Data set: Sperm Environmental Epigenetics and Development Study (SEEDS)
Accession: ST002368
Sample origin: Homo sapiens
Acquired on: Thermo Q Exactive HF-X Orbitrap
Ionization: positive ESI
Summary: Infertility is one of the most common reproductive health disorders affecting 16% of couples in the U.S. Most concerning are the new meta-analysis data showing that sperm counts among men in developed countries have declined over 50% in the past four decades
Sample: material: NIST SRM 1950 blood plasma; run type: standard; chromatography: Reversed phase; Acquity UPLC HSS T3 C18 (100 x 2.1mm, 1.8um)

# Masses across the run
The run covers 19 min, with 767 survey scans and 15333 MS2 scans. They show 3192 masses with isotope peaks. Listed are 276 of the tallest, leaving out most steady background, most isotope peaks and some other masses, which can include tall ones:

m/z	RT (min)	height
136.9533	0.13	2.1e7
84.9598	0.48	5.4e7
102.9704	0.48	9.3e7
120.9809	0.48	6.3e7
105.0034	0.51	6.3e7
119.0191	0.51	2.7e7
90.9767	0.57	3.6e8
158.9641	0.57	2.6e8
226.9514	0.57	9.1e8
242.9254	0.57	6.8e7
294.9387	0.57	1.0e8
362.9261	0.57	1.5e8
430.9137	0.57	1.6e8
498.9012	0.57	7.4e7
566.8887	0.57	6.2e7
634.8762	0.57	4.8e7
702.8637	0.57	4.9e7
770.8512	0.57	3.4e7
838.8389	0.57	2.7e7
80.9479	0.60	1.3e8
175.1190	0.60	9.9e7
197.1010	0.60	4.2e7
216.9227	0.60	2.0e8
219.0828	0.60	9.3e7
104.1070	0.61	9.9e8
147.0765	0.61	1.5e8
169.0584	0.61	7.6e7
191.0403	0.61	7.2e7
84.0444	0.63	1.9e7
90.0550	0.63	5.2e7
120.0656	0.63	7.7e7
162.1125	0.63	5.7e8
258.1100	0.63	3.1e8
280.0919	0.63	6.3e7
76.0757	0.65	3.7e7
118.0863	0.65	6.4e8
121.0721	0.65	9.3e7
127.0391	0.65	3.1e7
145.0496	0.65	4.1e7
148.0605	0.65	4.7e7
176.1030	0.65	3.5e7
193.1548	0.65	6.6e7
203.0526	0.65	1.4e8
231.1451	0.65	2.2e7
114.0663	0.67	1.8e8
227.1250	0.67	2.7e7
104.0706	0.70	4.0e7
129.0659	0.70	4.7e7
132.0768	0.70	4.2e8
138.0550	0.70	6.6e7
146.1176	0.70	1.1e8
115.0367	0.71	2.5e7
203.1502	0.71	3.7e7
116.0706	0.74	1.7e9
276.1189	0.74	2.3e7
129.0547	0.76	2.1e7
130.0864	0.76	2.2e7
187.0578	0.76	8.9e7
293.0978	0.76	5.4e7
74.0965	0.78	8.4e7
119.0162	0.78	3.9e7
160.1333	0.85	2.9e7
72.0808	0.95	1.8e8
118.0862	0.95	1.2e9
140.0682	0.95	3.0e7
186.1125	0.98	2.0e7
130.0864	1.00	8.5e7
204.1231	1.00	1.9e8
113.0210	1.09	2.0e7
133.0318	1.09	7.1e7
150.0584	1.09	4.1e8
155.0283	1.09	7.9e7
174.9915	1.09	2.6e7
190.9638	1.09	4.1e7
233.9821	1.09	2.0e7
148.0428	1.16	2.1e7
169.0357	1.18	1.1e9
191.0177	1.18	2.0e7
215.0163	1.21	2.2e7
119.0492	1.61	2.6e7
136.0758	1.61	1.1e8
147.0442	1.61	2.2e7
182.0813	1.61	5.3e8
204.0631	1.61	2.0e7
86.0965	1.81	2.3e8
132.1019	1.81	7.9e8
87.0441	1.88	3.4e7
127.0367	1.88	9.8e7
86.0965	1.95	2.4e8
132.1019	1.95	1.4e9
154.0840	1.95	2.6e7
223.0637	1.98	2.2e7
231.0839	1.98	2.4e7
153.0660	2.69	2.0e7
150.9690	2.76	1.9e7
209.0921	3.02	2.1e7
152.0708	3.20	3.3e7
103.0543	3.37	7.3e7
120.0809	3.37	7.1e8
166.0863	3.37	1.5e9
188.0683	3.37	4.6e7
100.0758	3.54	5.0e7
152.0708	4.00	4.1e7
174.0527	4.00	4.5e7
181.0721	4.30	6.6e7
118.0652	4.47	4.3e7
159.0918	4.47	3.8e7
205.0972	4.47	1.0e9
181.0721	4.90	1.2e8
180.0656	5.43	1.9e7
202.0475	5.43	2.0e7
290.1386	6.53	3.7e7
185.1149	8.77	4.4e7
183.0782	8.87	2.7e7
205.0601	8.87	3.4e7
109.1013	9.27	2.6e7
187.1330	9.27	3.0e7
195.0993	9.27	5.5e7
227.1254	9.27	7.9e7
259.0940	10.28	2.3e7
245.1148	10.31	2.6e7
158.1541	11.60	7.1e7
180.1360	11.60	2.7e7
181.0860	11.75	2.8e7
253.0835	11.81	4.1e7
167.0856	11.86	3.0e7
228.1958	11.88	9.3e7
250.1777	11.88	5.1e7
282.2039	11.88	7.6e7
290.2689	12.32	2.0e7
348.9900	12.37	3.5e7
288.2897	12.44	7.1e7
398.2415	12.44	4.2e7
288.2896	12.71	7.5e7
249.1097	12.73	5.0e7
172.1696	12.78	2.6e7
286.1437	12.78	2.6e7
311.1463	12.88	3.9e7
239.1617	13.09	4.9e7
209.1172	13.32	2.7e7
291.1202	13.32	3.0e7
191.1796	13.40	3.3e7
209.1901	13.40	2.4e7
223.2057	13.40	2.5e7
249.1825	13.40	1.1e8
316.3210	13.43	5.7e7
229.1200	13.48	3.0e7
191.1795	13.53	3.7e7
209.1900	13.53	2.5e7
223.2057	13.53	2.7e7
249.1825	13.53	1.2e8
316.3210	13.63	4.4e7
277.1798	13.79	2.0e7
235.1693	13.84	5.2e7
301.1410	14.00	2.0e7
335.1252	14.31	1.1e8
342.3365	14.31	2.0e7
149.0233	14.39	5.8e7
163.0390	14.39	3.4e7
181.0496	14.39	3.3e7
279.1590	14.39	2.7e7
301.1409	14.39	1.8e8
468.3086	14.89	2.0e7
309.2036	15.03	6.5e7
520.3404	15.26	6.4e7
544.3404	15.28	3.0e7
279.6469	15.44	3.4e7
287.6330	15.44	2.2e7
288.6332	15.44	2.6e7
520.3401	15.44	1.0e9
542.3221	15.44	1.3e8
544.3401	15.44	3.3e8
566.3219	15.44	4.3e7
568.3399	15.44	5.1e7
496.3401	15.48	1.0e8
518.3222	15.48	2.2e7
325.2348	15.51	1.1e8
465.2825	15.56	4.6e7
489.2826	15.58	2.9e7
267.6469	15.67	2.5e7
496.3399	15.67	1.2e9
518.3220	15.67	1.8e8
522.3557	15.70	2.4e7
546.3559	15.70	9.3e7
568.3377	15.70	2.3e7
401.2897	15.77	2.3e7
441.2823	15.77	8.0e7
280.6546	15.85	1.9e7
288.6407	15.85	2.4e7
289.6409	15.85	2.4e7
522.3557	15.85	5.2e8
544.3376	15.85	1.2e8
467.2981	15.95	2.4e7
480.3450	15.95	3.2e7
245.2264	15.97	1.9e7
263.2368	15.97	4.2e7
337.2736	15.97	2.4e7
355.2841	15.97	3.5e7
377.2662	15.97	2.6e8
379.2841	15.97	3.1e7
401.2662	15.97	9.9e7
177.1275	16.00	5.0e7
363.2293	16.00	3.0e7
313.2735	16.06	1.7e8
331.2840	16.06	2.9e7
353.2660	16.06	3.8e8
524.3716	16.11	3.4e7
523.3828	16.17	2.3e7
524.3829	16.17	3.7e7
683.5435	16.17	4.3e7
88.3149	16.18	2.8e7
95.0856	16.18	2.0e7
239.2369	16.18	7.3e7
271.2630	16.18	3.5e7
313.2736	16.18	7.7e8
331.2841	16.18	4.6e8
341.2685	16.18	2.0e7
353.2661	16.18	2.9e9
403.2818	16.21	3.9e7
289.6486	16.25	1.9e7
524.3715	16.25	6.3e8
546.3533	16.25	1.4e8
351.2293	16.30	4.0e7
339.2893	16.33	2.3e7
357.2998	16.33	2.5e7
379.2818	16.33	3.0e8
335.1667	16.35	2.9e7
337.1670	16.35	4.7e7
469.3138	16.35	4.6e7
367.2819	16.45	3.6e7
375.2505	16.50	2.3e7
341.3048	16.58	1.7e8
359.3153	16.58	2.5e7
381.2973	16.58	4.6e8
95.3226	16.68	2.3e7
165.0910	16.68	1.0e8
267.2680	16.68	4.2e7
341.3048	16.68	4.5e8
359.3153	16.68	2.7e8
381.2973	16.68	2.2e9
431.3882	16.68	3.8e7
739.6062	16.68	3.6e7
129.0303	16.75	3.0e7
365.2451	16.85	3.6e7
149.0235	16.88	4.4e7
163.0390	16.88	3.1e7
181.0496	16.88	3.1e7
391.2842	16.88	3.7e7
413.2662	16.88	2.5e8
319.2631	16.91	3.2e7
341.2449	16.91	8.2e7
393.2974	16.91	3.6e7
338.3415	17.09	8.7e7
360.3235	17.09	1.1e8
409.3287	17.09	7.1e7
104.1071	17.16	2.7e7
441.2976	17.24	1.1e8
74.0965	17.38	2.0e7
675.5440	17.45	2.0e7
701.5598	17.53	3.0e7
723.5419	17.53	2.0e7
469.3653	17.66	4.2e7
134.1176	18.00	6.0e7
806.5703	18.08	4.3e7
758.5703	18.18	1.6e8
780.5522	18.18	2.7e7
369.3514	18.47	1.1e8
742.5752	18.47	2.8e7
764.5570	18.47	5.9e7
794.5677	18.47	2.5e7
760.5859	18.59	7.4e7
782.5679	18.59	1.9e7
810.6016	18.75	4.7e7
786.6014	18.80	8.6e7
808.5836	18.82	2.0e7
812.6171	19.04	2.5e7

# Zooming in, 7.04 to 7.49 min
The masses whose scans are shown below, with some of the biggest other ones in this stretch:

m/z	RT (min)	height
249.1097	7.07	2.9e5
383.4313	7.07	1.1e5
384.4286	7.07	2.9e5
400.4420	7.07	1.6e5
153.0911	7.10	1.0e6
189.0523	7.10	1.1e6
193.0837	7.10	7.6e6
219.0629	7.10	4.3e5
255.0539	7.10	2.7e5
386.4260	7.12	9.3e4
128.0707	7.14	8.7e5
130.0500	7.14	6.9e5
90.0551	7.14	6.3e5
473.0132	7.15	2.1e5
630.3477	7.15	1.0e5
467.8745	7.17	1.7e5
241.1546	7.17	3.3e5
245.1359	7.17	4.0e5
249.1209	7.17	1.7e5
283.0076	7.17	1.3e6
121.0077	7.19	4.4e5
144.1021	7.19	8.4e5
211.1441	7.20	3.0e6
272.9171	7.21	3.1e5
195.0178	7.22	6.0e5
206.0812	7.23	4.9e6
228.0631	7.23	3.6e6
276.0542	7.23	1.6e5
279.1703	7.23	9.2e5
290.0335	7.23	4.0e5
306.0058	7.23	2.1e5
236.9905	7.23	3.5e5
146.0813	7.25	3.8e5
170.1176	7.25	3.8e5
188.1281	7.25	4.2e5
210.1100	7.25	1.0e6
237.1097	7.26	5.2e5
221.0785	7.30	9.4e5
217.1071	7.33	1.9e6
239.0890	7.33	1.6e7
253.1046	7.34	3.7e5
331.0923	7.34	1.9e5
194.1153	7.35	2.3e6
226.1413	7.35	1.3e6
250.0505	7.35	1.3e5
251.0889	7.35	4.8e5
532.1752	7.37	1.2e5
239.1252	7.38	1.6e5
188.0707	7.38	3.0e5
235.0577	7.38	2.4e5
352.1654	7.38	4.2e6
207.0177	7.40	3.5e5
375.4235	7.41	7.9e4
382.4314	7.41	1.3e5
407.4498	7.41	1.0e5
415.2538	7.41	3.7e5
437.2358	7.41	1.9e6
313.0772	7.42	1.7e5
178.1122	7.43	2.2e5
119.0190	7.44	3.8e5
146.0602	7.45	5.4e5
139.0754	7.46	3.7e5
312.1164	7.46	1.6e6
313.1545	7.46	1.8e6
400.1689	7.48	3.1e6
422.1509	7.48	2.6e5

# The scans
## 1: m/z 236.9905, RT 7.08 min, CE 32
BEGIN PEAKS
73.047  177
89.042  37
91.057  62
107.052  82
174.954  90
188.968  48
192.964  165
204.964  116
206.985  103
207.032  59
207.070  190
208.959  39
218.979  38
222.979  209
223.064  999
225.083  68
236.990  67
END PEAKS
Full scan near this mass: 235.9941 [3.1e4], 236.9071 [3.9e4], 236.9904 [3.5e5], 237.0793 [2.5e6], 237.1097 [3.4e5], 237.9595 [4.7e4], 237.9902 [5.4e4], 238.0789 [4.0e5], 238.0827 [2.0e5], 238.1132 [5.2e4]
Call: Reads as siloxane background ion. (p = 0.95) The spectrum may be mixed.

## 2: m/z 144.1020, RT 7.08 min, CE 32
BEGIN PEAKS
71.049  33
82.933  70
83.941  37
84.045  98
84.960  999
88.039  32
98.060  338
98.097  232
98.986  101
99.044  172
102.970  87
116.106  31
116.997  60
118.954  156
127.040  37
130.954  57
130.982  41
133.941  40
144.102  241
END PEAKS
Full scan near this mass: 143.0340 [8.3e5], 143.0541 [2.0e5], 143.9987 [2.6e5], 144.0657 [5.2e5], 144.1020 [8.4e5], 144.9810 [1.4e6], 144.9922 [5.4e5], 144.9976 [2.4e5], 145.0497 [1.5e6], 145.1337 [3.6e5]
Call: Ion formula C7H14NO2+; adduct and structure open. The spectrum may be mixed.

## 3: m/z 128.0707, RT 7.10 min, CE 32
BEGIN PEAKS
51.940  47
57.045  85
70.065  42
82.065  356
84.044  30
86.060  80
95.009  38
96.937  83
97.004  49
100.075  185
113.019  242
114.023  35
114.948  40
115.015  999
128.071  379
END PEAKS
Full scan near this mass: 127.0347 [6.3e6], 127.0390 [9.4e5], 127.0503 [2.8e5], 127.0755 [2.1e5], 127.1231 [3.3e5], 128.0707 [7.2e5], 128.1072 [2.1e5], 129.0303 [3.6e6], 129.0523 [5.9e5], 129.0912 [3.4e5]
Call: Ion formula C6H10NO2+; adduct and structure open. This scan alone may not settle the call. The spectrum may be mixed.

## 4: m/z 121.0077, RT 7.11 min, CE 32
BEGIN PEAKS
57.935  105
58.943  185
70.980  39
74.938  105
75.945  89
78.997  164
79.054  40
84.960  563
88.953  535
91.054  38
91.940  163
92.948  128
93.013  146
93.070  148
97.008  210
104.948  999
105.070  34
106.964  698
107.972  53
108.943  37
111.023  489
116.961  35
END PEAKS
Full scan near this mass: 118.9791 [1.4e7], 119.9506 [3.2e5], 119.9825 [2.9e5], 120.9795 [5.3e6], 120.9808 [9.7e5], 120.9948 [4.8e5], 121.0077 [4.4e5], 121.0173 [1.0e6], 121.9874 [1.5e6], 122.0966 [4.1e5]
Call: Reads as inorganic or metal-containing ion. (p = 0.80) The spectrum may be mixed.

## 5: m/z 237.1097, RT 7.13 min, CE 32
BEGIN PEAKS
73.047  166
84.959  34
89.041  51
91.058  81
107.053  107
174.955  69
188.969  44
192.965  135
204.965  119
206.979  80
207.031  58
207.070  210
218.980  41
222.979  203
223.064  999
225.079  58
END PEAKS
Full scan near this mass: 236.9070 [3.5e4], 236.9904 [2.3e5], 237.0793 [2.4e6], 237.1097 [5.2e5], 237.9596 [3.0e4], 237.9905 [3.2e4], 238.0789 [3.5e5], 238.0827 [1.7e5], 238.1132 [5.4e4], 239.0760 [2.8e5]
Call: Reads as siloxane background ion. (p = 0.95) The spectrum may be mixed.

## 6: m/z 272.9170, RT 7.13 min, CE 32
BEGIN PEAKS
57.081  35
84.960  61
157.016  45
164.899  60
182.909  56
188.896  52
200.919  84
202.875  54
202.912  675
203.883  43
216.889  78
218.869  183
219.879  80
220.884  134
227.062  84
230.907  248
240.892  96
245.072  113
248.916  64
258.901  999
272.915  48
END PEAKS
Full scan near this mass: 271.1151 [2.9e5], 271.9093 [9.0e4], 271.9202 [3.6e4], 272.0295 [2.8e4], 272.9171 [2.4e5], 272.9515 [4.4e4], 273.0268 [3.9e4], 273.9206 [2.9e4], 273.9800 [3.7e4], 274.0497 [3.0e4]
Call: Reads as inorganic or metal-containing ion. (p = 0.80)

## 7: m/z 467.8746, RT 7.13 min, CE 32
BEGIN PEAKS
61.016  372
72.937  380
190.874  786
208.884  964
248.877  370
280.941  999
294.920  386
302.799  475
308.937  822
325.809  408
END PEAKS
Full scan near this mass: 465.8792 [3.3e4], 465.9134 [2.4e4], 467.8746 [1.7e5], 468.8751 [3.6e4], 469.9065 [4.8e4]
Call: Reads as inorganic or metal-containing ion. (p = 0.80)

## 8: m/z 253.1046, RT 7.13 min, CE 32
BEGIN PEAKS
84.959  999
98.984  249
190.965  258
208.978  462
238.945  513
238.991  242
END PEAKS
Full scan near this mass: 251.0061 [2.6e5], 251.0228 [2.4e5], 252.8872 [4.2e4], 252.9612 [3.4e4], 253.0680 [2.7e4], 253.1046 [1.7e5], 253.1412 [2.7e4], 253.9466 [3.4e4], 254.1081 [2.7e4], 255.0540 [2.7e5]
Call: Reads as inorganic or metal-containing ion. (p = 0.80)

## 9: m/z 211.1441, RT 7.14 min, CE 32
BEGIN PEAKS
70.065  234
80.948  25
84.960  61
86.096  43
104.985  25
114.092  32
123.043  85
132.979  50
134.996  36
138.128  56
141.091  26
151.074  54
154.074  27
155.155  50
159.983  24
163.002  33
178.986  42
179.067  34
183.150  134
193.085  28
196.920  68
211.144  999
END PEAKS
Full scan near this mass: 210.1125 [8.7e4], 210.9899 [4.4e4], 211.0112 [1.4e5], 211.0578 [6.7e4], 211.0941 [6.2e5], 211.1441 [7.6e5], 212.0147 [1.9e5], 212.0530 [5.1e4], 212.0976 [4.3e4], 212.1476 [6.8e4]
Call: [M+H]+ of C11H18N2O2; a weak lead is Cyclo(proline-leucine), CC(C)CC1NC(=O)C2CCCN2C1=O or something close to it. (p = 0.56) Class: Carboxylic acids and derivatives. The spectrum may be mixed.
Peaks: 70.065: C4H8N+ | 86.096: C5H12N+ | 114.092: C6H12NO+ | 138.128: C9H16N+ | 141.091: C8H13O2+ | 154.074: C7H10N2O2+• | 155.155: C9H19N2+ | 183.150: C10H19N2O+ | 211.144: precursor

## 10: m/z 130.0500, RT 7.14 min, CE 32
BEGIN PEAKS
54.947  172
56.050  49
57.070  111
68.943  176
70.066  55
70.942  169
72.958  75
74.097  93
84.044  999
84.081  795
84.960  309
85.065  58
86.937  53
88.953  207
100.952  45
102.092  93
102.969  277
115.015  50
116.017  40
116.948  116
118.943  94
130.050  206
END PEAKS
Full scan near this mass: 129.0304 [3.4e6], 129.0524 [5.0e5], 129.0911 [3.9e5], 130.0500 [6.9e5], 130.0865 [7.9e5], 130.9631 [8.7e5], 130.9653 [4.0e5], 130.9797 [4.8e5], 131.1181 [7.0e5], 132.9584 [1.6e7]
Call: [M+H-H2O]+ of C5H9NO4; best candidate, uncertain: glutamic acid, NC(CCC(=O)O)C(=O)O. The spectrum may be mixed.

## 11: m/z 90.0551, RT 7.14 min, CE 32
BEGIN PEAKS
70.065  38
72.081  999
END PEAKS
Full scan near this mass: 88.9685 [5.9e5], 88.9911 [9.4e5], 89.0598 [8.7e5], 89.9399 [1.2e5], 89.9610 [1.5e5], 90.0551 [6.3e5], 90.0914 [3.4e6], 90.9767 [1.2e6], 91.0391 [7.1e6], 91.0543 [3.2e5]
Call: Ion formula C3H8NO2+; adduct and structure open. Much of the strong signal is not assigned to this ion. The spectrum may be mixed.

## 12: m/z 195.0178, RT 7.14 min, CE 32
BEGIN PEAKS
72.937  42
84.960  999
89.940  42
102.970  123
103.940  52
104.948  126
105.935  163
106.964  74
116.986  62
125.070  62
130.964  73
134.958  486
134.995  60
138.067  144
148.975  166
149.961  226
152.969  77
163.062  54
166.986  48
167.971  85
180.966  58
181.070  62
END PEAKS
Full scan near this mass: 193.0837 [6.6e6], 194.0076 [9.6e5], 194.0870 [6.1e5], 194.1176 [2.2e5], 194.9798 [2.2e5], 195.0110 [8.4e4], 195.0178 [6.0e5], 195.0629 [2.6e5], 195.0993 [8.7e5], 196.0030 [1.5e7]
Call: Reads as inorganic or metal-containing ion. (p = 0.80) The spectrum may be mixed.

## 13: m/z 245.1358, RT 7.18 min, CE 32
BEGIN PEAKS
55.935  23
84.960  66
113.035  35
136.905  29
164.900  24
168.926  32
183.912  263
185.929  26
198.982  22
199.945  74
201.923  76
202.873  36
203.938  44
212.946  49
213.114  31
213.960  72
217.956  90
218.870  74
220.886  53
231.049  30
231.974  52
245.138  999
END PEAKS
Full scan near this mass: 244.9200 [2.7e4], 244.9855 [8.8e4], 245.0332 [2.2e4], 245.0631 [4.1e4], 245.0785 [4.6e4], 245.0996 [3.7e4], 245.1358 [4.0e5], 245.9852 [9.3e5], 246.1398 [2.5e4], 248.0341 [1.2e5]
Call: Formula: undetermined. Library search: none.

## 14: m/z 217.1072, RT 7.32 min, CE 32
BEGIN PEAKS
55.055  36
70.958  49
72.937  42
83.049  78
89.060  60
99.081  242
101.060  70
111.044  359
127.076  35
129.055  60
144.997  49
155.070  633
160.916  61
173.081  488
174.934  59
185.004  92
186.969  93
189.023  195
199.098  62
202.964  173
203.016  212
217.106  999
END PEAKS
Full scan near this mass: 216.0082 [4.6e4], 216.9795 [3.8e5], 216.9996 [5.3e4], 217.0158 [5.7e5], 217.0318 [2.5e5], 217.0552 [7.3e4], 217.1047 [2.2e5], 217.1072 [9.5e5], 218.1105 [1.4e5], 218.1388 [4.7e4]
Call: Best ion formula, uncertain: C10H17O5+. (p = 0.80) The spectrum may be mixed.
Peaks: 55.055: C4H7+ | 83.049: C5H7O+ | 89.060: C4H9O2+ | 99.081: C6H11O+ | 101.060: C5H9O2+ | 111.044: C6H7O2+ | 127.076: C7H11O2+ | 129.055: C6H9O3+ | 155.070: C8H11O3+ | 173.081: C8H13O4+ | 217.106: precursor
Possible structures (probability): 7% CCOC(=O)CC1OOC2(C)CCC1O2 as [M+H]+ | 4% bis(2-hydroxyethyl) hexanedioate, O=C(CCCCC(=O)OCCO)OCCO as [M+H-H2O]+ | 3% Lactone G (AA-DEG), O=C1CCCCC(=O)OCCOCCO1 as [M+H]+ | 86% other

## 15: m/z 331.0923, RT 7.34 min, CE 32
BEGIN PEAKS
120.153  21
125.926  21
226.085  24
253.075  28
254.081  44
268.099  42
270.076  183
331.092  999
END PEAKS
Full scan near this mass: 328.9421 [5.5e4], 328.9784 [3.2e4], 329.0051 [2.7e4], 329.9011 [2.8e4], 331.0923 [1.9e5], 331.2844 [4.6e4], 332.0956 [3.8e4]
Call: Formula candidates: C16H15N2O6+ 0.56. Top candidate: [M+H]+ of C16H14N2O6. If C16H15N2O6+: assigned product ions: 270.076 C15H12NO4+, 254.081 C15H12NO3+. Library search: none.

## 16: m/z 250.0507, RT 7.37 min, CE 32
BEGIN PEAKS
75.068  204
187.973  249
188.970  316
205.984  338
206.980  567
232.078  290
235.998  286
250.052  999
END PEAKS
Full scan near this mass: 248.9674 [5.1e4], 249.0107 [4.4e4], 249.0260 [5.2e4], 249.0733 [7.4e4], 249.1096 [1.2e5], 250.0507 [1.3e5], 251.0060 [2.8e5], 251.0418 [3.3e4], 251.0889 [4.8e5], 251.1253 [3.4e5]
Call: Reads as inorganic or metal-containing ion. (p = 0.65)

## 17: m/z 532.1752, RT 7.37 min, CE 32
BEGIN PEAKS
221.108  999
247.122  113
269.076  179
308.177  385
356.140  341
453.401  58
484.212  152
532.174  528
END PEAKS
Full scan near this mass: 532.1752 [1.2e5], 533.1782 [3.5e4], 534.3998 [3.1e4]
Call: Likely formula C25H29N3O8S ([M+H]+, ion C25H30N3O8S+). (p = 0.85). Class: Benzothiazepines.
Peaks: 221.108: C15H13N2+ | 532.174: precursor
Possible structures for C25H29N3O8S [M+H]+ (probability): 13% O=C(O)C1OC(OCCN2CCN(C3=Nc4ccccc4[S+]([O-])c4ccccc43)CC2)C(O)C(O)C1O (in silico) | 87% other

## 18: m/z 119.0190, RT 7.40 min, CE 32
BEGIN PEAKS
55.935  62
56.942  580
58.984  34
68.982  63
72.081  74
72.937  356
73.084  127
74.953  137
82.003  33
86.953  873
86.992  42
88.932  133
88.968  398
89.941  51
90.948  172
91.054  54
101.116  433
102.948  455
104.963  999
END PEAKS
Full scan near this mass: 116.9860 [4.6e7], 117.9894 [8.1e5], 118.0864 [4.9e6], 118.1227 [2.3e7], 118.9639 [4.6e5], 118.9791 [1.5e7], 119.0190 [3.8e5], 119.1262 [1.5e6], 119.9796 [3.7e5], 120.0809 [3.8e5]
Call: Reads as inorganic or metal-containing ion. (p = 0.80) The spectrum may be mixed.

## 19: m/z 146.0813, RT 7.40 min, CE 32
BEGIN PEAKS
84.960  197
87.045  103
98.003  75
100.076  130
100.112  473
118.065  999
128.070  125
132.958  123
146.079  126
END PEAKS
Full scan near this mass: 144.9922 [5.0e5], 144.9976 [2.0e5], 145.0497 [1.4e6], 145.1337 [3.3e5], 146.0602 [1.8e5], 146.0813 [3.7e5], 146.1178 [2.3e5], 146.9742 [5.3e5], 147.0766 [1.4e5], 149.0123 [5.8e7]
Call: Best ion formula, uncertain: C6H12NO3+. Much of the strong signal is not assigned to this ion. The spectrum may be mixed.

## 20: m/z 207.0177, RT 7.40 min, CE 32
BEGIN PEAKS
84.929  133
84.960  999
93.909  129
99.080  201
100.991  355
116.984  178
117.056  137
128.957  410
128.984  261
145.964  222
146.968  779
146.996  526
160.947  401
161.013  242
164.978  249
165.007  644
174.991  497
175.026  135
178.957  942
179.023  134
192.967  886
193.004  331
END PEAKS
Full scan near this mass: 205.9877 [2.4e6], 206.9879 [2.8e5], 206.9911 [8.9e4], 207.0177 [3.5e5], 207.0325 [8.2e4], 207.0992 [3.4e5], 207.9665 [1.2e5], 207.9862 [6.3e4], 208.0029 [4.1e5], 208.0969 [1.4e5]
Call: Mass differences fit CH4O to 174.991, C2H2O to 165.007, C2H4O2 to 146.996. Formula: undetermined. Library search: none. The spectrum may be mixed.

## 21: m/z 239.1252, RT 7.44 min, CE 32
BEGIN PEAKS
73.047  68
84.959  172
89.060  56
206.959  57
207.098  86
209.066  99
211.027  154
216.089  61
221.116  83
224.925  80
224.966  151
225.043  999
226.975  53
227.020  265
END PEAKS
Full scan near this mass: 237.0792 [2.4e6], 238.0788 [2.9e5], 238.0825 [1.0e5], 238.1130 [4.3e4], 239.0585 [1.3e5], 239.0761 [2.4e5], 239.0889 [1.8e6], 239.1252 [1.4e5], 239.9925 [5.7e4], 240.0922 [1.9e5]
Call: Reads as siloxane background ion. This scan alone may not settle the call. (p = 0.93) The spectrum may be mixed.

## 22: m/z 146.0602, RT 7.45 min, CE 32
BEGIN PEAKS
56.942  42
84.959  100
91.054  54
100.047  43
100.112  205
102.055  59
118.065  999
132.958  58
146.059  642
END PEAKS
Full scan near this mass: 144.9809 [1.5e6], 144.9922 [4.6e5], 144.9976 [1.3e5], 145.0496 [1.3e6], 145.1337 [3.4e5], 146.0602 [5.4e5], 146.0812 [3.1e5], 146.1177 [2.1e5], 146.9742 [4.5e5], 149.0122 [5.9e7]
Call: Ion formula C9H8NO+; adduct and structure open. This scan alone may not settle the call. (p = 0.98) The spectrum may be mixed.
Peaks: 91.054: C7H7+ | 118.065: C8H8N+ | 146.059: precursor

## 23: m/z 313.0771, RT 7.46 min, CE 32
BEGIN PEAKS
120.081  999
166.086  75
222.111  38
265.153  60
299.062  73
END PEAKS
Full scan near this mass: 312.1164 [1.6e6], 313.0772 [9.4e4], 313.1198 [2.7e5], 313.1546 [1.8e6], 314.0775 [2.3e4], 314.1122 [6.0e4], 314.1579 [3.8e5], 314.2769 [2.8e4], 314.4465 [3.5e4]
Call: Reads as siloxane background ion. This scan alone may not settle the call. (p = 0.93) The spectrum may be mixed.

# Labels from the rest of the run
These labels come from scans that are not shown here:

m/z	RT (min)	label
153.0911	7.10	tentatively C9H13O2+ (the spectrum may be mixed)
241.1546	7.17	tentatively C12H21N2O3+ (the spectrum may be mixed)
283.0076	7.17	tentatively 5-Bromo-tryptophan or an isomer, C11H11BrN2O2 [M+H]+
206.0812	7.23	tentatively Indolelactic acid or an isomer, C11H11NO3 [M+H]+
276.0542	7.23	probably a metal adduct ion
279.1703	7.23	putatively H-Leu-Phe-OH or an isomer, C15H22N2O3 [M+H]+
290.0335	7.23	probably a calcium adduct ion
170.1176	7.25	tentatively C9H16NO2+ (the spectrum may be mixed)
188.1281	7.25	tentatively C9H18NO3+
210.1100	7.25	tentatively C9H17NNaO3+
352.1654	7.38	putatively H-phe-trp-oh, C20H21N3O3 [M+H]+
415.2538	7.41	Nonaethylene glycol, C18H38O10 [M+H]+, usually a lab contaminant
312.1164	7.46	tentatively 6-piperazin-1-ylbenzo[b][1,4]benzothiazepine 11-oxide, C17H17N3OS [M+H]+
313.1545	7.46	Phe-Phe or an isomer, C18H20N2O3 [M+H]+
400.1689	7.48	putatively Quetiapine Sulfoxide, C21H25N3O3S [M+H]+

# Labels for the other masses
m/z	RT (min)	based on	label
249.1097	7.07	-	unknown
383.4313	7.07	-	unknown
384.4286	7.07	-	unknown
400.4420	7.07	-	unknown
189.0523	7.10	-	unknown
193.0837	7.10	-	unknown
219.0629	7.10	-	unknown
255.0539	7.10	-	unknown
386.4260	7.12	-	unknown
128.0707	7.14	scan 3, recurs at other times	probably C6H10NO2+ (the spectrum may be mixed) (perhaps background, or a peak's tail)
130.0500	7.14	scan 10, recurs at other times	tentatively glutamic acid, C5H9NO4 [M+H-H2O]+ (the spectrum may be mixed) (perhaps background, or a peak's tail)
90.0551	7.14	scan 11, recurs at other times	probably C3H8NO2+ (the spectrum may be mixed) (perhaps background, or a peak's tail)
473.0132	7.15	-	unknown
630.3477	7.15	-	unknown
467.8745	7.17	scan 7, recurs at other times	probably an inorganic or metal-containing ion (perhaps background, or a peak's tail)
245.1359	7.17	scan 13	unknown
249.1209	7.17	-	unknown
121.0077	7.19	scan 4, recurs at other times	probably an inorganic or metal-containing ion (perhaps background, or a peak's tail)
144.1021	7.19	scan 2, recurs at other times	probably C7H14NO2+ (the spectrum may be mixed) (perhaps background, or a peak's tail)
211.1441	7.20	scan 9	tentatively Cyclo(proline-leucine) or an isomer, C11H18N2O2 [M+H]+ (the spectrum may be mixed)
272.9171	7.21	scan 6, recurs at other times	probably an inorganic or metal-containing ion (perhaps background, or a peak's tail)
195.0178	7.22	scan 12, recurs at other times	probably an inorganic or metal-containing ion (perhaps background, or a peak's tail)
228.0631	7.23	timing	probably [M+Na]+ of the molecule that gives 206.0812 (tentatively Indolelactic acid or an isomer)
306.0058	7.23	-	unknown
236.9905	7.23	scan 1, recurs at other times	probably a siloxane background ion (perhaps background, or a peak's tail)
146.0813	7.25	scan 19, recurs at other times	tentatively C6H12NO3+ (the spectrum may be mixed) (perhaps background, or a peak's tail)
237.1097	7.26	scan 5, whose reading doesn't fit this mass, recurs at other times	unknown (perhaps background, or a peak's tail)
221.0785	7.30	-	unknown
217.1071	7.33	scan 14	tentatively C10H17O5+ (the spectrum may be mixed)
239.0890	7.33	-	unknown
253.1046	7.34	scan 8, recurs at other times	probably an inorganic or metal-containing ion (perhaps background, or a peak's tail)
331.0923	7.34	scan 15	unknown
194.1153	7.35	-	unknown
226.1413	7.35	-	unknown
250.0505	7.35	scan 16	probably an inorganic or metal-containing ion
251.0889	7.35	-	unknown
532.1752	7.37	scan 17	probably C25H29N3O8S [M+H]+
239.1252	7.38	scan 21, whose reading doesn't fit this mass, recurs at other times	unknown (perhaps background, or a peak's tail)
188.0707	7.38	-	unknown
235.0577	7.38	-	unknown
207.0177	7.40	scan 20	unknown
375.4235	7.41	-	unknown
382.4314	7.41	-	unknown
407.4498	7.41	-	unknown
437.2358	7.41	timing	probably [M+Na]+ of the molecule that gives 415.2538 (Nonaethylene glycol), usually a lab contaminant
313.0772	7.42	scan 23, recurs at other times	probably a siloxane background ion (perhaps background, or a peak's tail)
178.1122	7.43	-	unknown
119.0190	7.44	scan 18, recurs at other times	probably an inorganic or metal-containing ion (perhaps background, or a peak's tail)
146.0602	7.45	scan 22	probably C9H8NO+ (the spectrum may be mixed)
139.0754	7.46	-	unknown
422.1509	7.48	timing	probably [M+Na]+ of the molecule that gives 400.1689 (putatively Quetiapine Sulfoxide)

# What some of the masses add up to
- At 7.23 min, 2 masses probably come from one molecule, tentatively Indolelactic acid or an isomer (C11H11NO3): 206.0812 [M+H]+ and 228.0631 [M+Na]+.
- At 7.41 min, 2 masses probably come from one molecule, Nonaethylene glycol (C18H38O10), usually a lab contaminant: 415.2538 [M+H]+ and 437.2358 [M+Na]+.
- At 7.48 min, 2 masses probably come from one molecule, putatively Quetiapine Sulfoxide (C21H25N3O3S): 400.1689 [M+H]+ and 422.1509 [M+Na]+.